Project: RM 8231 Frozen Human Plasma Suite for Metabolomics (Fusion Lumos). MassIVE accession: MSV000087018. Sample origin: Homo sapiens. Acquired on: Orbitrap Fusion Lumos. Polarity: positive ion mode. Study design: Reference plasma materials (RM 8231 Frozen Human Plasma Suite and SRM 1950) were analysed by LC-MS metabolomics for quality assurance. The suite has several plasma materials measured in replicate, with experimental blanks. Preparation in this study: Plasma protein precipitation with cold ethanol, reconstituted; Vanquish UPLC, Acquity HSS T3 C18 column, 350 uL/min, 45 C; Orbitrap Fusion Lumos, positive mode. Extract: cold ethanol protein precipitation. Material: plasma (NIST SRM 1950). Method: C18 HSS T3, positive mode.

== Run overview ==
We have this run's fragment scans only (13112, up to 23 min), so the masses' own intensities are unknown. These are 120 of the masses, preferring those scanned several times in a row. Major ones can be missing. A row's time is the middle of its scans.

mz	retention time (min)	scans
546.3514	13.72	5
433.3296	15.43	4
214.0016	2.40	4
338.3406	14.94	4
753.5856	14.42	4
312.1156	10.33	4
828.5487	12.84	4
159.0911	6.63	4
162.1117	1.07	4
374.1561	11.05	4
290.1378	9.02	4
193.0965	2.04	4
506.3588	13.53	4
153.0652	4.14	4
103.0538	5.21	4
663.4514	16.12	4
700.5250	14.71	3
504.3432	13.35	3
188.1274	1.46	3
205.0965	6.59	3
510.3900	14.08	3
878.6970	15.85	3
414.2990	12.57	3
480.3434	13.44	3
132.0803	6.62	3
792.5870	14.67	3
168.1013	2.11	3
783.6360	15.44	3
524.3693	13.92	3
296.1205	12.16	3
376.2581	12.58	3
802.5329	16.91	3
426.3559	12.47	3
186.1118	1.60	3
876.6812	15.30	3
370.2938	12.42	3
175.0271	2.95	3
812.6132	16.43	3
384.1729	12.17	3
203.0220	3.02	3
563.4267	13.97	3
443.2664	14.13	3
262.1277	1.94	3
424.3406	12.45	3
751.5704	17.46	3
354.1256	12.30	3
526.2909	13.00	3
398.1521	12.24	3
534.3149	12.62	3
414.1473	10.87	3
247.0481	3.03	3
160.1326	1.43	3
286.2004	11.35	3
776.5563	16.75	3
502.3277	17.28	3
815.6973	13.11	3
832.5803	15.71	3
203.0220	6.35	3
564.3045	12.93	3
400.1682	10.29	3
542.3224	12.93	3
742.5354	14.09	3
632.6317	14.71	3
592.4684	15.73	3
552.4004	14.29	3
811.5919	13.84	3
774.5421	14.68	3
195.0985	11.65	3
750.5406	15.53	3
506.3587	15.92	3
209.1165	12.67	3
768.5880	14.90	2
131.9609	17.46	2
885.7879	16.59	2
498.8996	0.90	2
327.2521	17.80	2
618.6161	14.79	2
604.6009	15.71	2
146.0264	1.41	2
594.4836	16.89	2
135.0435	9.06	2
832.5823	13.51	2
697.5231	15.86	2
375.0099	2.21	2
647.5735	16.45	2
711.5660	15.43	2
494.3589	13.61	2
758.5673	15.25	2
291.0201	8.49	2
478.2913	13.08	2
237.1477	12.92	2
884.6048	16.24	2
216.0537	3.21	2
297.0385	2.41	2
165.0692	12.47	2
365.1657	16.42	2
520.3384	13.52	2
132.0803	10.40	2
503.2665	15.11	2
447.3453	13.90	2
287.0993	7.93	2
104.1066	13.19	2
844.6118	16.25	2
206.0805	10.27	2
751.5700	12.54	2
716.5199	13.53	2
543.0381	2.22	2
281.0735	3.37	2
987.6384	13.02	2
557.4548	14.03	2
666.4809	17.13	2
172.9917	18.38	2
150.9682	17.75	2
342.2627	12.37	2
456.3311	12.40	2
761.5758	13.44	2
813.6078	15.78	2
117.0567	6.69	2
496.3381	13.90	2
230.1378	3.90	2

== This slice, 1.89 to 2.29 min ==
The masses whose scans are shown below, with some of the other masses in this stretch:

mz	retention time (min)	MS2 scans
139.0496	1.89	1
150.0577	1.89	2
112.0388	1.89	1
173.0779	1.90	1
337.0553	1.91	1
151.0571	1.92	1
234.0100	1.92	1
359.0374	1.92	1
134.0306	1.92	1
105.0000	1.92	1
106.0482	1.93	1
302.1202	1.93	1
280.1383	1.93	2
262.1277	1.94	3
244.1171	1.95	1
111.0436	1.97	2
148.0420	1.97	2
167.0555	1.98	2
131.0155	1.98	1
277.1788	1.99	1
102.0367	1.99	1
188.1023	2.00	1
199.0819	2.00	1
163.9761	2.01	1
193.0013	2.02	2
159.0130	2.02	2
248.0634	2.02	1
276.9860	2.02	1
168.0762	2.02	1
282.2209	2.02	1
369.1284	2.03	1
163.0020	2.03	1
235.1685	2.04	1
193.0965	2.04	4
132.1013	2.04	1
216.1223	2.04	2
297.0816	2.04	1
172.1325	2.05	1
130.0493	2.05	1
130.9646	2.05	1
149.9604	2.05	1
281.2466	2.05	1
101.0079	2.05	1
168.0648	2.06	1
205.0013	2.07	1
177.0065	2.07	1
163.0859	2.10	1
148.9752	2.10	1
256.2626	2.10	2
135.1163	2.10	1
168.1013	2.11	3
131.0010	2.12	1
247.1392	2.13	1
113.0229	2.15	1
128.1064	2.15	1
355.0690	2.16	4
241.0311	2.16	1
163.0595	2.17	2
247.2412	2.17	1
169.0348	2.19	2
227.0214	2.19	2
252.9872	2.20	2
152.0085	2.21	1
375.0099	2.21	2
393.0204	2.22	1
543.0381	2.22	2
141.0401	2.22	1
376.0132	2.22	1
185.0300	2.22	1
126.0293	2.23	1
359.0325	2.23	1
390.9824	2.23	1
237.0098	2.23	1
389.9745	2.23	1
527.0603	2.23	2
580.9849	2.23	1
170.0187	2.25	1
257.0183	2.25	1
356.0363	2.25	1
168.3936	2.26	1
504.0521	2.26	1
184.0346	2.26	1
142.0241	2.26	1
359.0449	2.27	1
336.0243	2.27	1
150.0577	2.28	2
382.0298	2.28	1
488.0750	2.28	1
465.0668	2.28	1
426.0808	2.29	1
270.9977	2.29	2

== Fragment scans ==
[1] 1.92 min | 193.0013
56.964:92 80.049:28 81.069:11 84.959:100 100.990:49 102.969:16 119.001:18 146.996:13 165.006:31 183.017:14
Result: Likely calcium adduct ion: CaC4H9O6+.

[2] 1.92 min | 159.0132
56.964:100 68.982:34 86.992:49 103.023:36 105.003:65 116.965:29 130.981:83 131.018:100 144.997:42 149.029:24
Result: Likely magnesium adduct ion: MgC4H7O5+.

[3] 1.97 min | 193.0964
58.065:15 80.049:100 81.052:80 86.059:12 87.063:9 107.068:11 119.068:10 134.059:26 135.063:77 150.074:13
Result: Peaks explained: 134.059 C8H8NO+, 80.049 C5H6N+. [M+H]+ of C10H12N2O2, probably 3-Hydroxycotinine, CN1C(=O)C(O)CC1c1cccnc1. Some main peaks are unassigned, so the spectrum may be mixed.

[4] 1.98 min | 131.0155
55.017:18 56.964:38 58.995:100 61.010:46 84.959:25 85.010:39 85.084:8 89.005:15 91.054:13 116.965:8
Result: Precursor loses C2H2O to 89.005, CH2O2 to 85.010. Ion formula probably C5H7O2S+.

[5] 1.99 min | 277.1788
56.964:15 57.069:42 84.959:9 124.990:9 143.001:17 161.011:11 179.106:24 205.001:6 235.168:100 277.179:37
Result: Precursor loses C2H2O to 235.168. C17H25O3+; most likely C17H24O3 as [M+H]+. No structure assigned.
Candidates for C17H24O3 [M+H]+, with the chance of each:
(2,6-ditert-butyl-4-formylphenyl) acetate, CC(=O)Oc1c(C(C)(C)C)cc(C=O)cc1C(C)(C)C: 28%
(2,4-ditert-butyl-6-formylphenyl) acetate, CC(=O)Oc1c(C=O)cc(C(C)(C)C)cc1C(C)(C)C: 5%
(3,6-ditert-butyl-2-formylphenyl) acetate, CC(=O)Oc1c(C(C)(C)C)ccc(C(C)(C)C)c1C=O: 3%
CC(=O)OC=C1C=C(C(C)(C)C)C(=O)C(C(C)(C)C)=C1: 3%
something else: 61%

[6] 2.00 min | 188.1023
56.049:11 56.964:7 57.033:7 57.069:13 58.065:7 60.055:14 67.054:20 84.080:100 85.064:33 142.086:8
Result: C7H14N3O3+; most likely C7H13N3O3 as [M+H]+. No structure assigned.
Candidates for C7H13N3O3 [M+H]+, with the chance of each:
6-(diaminomethylideneamino)-2-oxohexanoic acid, NC(N)=NCCCCC(=O)C(=O)O: 37%
5-guanidino-3-methyl-2-oxopentanoic acid, CC(CCNC(=N)N)C(=O)C(=O)O: 10%
something else: 53%

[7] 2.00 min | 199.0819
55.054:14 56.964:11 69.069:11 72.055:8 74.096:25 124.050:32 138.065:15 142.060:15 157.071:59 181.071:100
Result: Precursor loses H2O to 181.071, C2H2O to 157.071, C2H5NO2 to 124.050. Tentatively 5-Acetylamino-6-amino-3-methyluracil, CC(=O)Nc1c(N)[nH]c(=O)n(C)c1=O (C7H10N4O3, [M+H]+).
Candidates for C7H10N4O3 [M+H]+, with the chance of each:
5-Acetylamino-6-amino-3-methyluracil, CC(=O)Nc1c(N)[nH]c(=O)n(C)c1=O: 58%
6-amino-5[N-methylformylamino]-1-methyluracil, CC(=O)Nc1c(O)nc(=O)n(C)c1N: 6%
2-hydroxy-1,7-dimethyl-3,9-dihydro-2H-purine-6,8-dione, CN1C(=O)c2c([nH]c(=O)n2C)NC1O: 5%
something else: 31%

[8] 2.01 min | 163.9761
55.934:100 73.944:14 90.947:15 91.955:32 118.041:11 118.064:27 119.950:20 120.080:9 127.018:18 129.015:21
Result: Likely iron adduct ion: FeC3H8O4+.

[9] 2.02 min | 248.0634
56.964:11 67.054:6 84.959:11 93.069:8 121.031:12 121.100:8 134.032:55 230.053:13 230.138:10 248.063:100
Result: Precursor loses H2O to 230.053. C9H11N3NaO4+; most likely C9H11N3O4 as [M+Na]+. No structure assigned.
Candidates for C9H11N3O4 [M+Na]+, with the chance of each:
Ancitabine, N=c1ccn2c(n1)OC1C(O)C(CO)OC12: 33%
3'-deoxy-3',4'-didehydro-cytidine, Nc1ccn(C2OC(CO)=CC2O)c(=O)n1: 15%
N=c1ccn(C2OCC(=O)CC2O)c(O)n1 (in silico): 3%
something else: 49%

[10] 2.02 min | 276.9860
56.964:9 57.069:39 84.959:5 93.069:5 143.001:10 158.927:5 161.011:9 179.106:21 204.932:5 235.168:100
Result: Likely calcium adduct ion: CaC7H9O9+. A better scan would help confirm this.

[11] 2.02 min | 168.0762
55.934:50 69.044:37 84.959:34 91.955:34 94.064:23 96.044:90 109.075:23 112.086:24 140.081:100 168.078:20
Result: Precursor loses CO to 140.081. Ion formula probably C7H10N3O2+. A better scan would help confirm this.

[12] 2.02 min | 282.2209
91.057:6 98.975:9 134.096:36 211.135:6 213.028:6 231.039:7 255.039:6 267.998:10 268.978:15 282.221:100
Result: Ion formula C20H28N+; adduct and structure open.

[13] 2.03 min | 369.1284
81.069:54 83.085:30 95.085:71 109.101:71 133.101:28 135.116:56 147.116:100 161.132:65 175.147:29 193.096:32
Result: Precursor loses C6H8O6 to 193.096. Ion formula probably C16H21N2O8+. The call may need more than this one scan.

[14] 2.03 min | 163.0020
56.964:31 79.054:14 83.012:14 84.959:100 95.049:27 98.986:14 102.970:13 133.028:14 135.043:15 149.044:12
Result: Likely calcium adduct ion: CaC2H7N2O4+.

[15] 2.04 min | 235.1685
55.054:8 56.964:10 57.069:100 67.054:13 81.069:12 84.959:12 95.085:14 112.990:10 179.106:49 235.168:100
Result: Precursor loses C4H8 to 179.106. [M+H]+ of C15H22O2; a weak lead is 3,5-Ditert-butyl-4-hydroxybenzaldehyde, CC(C)(C)c1cc(C=O)cc(C(C)(C)C)c1O or something close to it.
Candidates for C15H22O2 [M+H]+, with the chance of each:
3,5-Ditert-butyl-4-hydroxybenzaldehyde, CC(C)(C)c1cc(C=O)cc(C(C)(C)C)c1O: 36%
3,5-Di-tert-butylsalicylaldehyde, CC(C)(C)c1cc(C=O)c(O)c(C(C)(C)C)c1: 12%
something else: 52%

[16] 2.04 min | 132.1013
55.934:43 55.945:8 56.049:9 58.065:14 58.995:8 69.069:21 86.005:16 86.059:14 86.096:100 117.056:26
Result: Precursor loses CH2O2 to 86.096, C2H6O to 86.059. [M+H]+ of C6H13NO2; a weak lead is Isoleucine, CCC(C)C(N)C(=O)O or something close to it.

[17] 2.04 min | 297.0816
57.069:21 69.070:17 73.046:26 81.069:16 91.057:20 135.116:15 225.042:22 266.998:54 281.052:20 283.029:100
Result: By mass alone: 81.069 C6H9+, 69.070 C5H9+, 57.069 C4H9+. No formula scored well. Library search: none.

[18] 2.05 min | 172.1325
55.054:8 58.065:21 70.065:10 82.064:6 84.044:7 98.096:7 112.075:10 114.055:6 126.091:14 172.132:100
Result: Precursor loses C2H6O to 126.091. Peaks explained: 126.091 C7H12NO+, 70.065 C4H8N+, 58.065 C3H8N+. C9H18NO2+; most likely C9H17NO2 as [M+H]+. No structure assigned.

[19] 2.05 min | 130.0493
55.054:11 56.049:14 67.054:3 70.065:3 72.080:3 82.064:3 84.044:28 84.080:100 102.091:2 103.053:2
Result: Precursor loses CH2O2 to 84.044, C2H2O3 to 56.049. Peaks explained: 84.044 C4H6NO+, 56.049 C3H6N+. C5H8NO3+; most likely C5H7NO3 as [M+H]+. No structure assigned. Some main peaks are unassigned, so the spectrum may be mixed.

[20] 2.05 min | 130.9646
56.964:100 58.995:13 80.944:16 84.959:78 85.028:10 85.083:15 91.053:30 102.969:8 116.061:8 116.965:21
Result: Likely inorganic or metal-containing ion. A better scan would help confirm this.

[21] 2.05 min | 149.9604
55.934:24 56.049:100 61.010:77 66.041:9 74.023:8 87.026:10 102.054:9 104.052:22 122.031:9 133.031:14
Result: Likely iron adduct ion: FeC2H6O4+. A better scan would help confirm this.

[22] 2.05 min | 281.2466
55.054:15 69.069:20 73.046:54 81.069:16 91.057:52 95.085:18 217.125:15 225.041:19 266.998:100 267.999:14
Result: Ion formula C18H33O2+; adduct and structure open. Some main peaks are unassigned, so the spectrum may be mixed.

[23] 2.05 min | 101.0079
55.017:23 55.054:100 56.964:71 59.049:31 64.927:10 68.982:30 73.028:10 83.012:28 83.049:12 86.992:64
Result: Precursor loses CH4O to 68.982. No formula scored well. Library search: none.

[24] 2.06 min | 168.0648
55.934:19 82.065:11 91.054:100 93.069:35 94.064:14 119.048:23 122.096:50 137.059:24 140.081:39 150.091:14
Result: Precursor loses C2H2O3 to 94.064, C3H2O3 to 82.065. Ion formula C8H10NO3+; adduct and structure open.

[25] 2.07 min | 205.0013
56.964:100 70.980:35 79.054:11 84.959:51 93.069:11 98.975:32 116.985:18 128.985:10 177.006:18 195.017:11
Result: Likely calcium adduct ion: CaC5H9O6+.

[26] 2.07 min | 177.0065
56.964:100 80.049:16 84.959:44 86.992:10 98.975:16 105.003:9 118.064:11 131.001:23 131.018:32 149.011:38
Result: Likely metal adduct ion.

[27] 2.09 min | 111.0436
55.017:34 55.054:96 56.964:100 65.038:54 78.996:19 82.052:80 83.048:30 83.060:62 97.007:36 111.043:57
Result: Precursor loses CO to 83.048, CH2O2 to 65.038. Assigned product ions: 65.038 C5H5+, 55.054 C4H7+. C6H7O2+; most likely C6H6O2 as [M+H]+. No structure assigned.

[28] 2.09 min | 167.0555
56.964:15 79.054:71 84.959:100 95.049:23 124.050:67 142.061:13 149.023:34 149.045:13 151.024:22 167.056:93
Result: Precursor loses H2O to 149.045, HNCO to 124.050. By mass alone: 149.045 C6H5N4O+, 124.050 C5H6N3O+, 95.049 C6H7O+. No formula scored well. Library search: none.

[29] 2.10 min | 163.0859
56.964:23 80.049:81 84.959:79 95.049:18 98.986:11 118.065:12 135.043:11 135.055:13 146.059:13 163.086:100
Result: Precursor loses NH3 to 146.059, C2H4 to 135.055, CH3NO to 118.065. Tentatively demethylcotinine, O=C1CCC(c2cccnc2)N1 (C9H10N2O, [M+H]+).
Candidates, with the chance of each:
demethylcotinine, O=C1CCC(c2cccnc2)N1 as [M+H]+: 65%
4-amino-4-pyridin-3-ylbutanoic acid, NC(CCC(=O)O)c1cccnc1 as [M+H-H2O]+: 7%
something else: 28%

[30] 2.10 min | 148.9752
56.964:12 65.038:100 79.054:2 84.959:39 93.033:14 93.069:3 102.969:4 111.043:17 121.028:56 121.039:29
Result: Precursor loses CH2O2 + H2O to 84.959. No formula scored well. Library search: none.

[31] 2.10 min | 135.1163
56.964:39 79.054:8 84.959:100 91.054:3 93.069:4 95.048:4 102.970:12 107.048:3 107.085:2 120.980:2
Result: Ion formula probably C10H15+. Another ion of the same compound would help confirm this. Some main peaks are unassigned, so the spectrum may be mixed.

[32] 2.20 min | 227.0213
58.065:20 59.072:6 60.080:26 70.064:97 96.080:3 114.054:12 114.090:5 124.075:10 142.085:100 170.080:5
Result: No formula scored well. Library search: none.

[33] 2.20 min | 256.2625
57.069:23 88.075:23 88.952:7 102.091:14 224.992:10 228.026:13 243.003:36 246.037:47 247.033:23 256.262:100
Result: Fragment formulas: 88.075 C4H10NO+, 57.069 C4H9+. Ion formula C16H34NO+; adduct and structure open.

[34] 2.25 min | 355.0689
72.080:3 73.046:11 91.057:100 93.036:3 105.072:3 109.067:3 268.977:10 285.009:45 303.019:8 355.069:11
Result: Likely siloxane background ion.

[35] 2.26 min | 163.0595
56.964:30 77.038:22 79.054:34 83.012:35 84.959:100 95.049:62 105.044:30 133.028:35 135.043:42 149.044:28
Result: Ion formula probably C6H11O5+.

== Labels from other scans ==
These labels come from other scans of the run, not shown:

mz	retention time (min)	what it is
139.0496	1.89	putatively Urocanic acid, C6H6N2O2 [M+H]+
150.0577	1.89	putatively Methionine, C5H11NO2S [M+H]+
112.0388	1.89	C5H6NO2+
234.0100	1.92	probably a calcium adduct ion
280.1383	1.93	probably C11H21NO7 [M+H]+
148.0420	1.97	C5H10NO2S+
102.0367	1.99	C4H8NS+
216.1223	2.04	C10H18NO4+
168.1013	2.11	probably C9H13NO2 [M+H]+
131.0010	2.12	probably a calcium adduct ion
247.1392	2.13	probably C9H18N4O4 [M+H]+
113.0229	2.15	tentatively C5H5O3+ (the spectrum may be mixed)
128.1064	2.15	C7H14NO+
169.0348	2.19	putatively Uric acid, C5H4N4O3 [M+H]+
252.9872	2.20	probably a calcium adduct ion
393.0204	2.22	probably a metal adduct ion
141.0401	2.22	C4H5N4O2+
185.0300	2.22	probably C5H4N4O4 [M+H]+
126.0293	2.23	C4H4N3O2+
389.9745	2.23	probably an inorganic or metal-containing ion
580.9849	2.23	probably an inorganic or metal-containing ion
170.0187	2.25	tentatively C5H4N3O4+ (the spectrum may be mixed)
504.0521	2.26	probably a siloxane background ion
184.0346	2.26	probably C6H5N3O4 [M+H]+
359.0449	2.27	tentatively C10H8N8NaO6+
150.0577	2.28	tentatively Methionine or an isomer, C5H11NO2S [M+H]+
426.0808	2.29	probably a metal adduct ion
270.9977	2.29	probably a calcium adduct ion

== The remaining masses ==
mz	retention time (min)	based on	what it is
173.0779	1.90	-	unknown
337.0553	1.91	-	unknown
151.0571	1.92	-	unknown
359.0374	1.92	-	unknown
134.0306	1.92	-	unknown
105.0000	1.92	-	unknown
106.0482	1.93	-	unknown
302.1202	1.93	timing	probably [M+Na]+ of the molecule that gives 280.1383 (C11H21NO7)
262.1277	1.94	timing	probably [M+H-H2O]+ of the molecule that gives 280.1383 (C11H21NO7)
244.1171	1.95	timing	probably [M+H-2H2O]+ of the molecule that gives 280.1383 (C11H21NO7)
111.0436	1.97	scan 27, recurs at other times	probably C6H6O2 [M+H]+ (perhaps background, or a peak's tail)
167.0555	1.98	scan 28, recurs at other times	unknown (perhaps background, or a peak's tail)
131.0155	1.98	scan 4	tentatively C5H7O2S+
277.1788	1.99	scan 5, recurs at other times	probably C17H24O3 [M+H]+ (perhaps background, or a peak's tail)
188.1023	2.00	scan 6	probably C7H13N3O3 [M+H]+
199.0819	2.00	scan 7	tentatively 5-Acetylamino-6-amino-3-methyluracil, C7H10N4O3 [M+H]+
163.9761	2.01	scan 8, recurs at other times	probably an iron adduct ion (perhaps background, or a peak's tail)
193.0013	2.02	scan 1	probably a calcium adduct ion
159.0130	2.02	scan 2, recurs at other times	probably a magnesium adduct ion (perhaps background, or a peak's tail)
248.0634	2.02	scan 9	probably C9H11N3O4 [M+Na]+
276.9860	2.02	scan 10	probably a calcium adduct ion
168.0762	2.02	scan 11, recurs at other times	tentatively C7H10N3O2+ (perhaps background, or a peak's tail)
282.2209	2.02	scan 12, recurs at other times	probably C20H28N+ (perhaps background, or a peak's tail)
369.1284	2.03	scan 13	tentatively C16H21N2O8+
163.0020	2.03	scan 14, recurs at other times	probably a calcium adduct ion (perhaps background, or a peak's tail)
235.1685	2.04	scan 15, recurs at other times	tentatively 3,5-Ditert-butyl-4-hydroxybenzaldehyde or an isomer, C15H22O2 [M+H]+, usually a lab contaminant (perhaps background, or a peak's tail)
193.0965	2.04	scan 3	likely 3-Hydroxycotinine, C10H12N2O2 [M+H]+ (the spectrum may be mixed)
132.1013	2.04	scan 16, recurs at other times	tentatively Isoleucine or an isomer, C6H13NO2 [M+H]+ (perhaps background, or a peak's tail)
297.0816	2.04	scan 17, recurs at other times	unknown (perhaps background, or a peak's tail)
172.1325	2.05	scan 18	probably C9H17NO2 [M+H]+
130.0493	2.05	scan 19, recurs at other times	probably C5H7NO3 [M+H]+ (the spectrum may be mixed) (perhaps background, or a peak's tail)
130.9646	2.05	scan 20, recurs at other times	probably an inorganic or metal-containing ion (perhaps background, or a peak's tail)
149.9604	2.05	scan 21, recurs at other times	probably an iron adduct ion (perhaps background, or a peak's tail)
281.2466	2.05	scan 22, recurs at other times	probably C18H33O2+ (the spectrum may be mixed) (perhaps background, or a peak's tail)
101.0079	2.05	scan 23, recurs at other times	unknown (perhaps background, or a peak's tail)
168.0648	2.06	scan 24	probably C8H10NO3+
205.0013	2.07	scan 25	probably a calcium adduct ion
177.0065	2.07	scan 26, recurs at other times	probably a metal adduct ion (perhaps background, or a peak's tail)
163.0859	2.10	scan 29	tentatively demethylcotinine, C9H10N2O [M+H]+
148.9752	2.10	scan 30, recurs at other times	unknown (perhaps background, or a peak's tail)
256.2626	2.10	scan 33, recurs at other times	probably C16H34NO+ (perhaps background, or a peak's tail)
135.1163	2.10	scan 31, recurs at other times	tentatively C10H15+ (the spectrum may be mixed) (perhaps background, or a peak's tail)
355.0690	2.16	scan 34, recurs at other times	probably a siloxane background ion (perhaps background, or a peak's tail)
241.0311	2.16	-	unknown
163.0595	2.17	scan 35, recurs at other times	tentatively C6H11O5+ (perhaps background, or a peak's tail)
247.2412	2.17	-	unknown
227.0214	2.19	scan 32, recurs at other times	unknown (perhaps background, or a peak's tail)
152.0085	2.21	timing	probably [M+H-NH3]+ of the molecule that gives 169.0348 (putatively Uric acid)
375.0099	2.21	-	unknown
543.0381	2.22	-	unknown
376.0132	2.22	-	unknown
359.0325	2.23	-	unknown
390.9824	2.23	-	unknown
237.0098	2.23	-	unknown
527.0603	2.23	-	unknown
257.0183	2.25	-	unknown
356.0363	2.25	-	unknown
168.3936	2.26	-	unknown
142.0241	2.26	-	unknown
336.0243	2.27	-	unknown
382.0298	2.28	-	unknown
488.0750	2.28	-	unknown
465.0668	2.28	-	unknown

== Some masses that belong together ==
- At 1.93 min, 4 masses probably come from one molecule, C11H21NO7: 280.1383 [M+H]+, 302.1202 [M+Na]+, 262.1277 [M+H-H2O]+ and 244.1171 [M+H-2H2O]+.
- At 2.19 min, 2 masses probably come from one molecule, putatively Uric acid (C5H4N4O3): 169.0348 [M+H]+ and 152.0085 [M+H-NH3]+.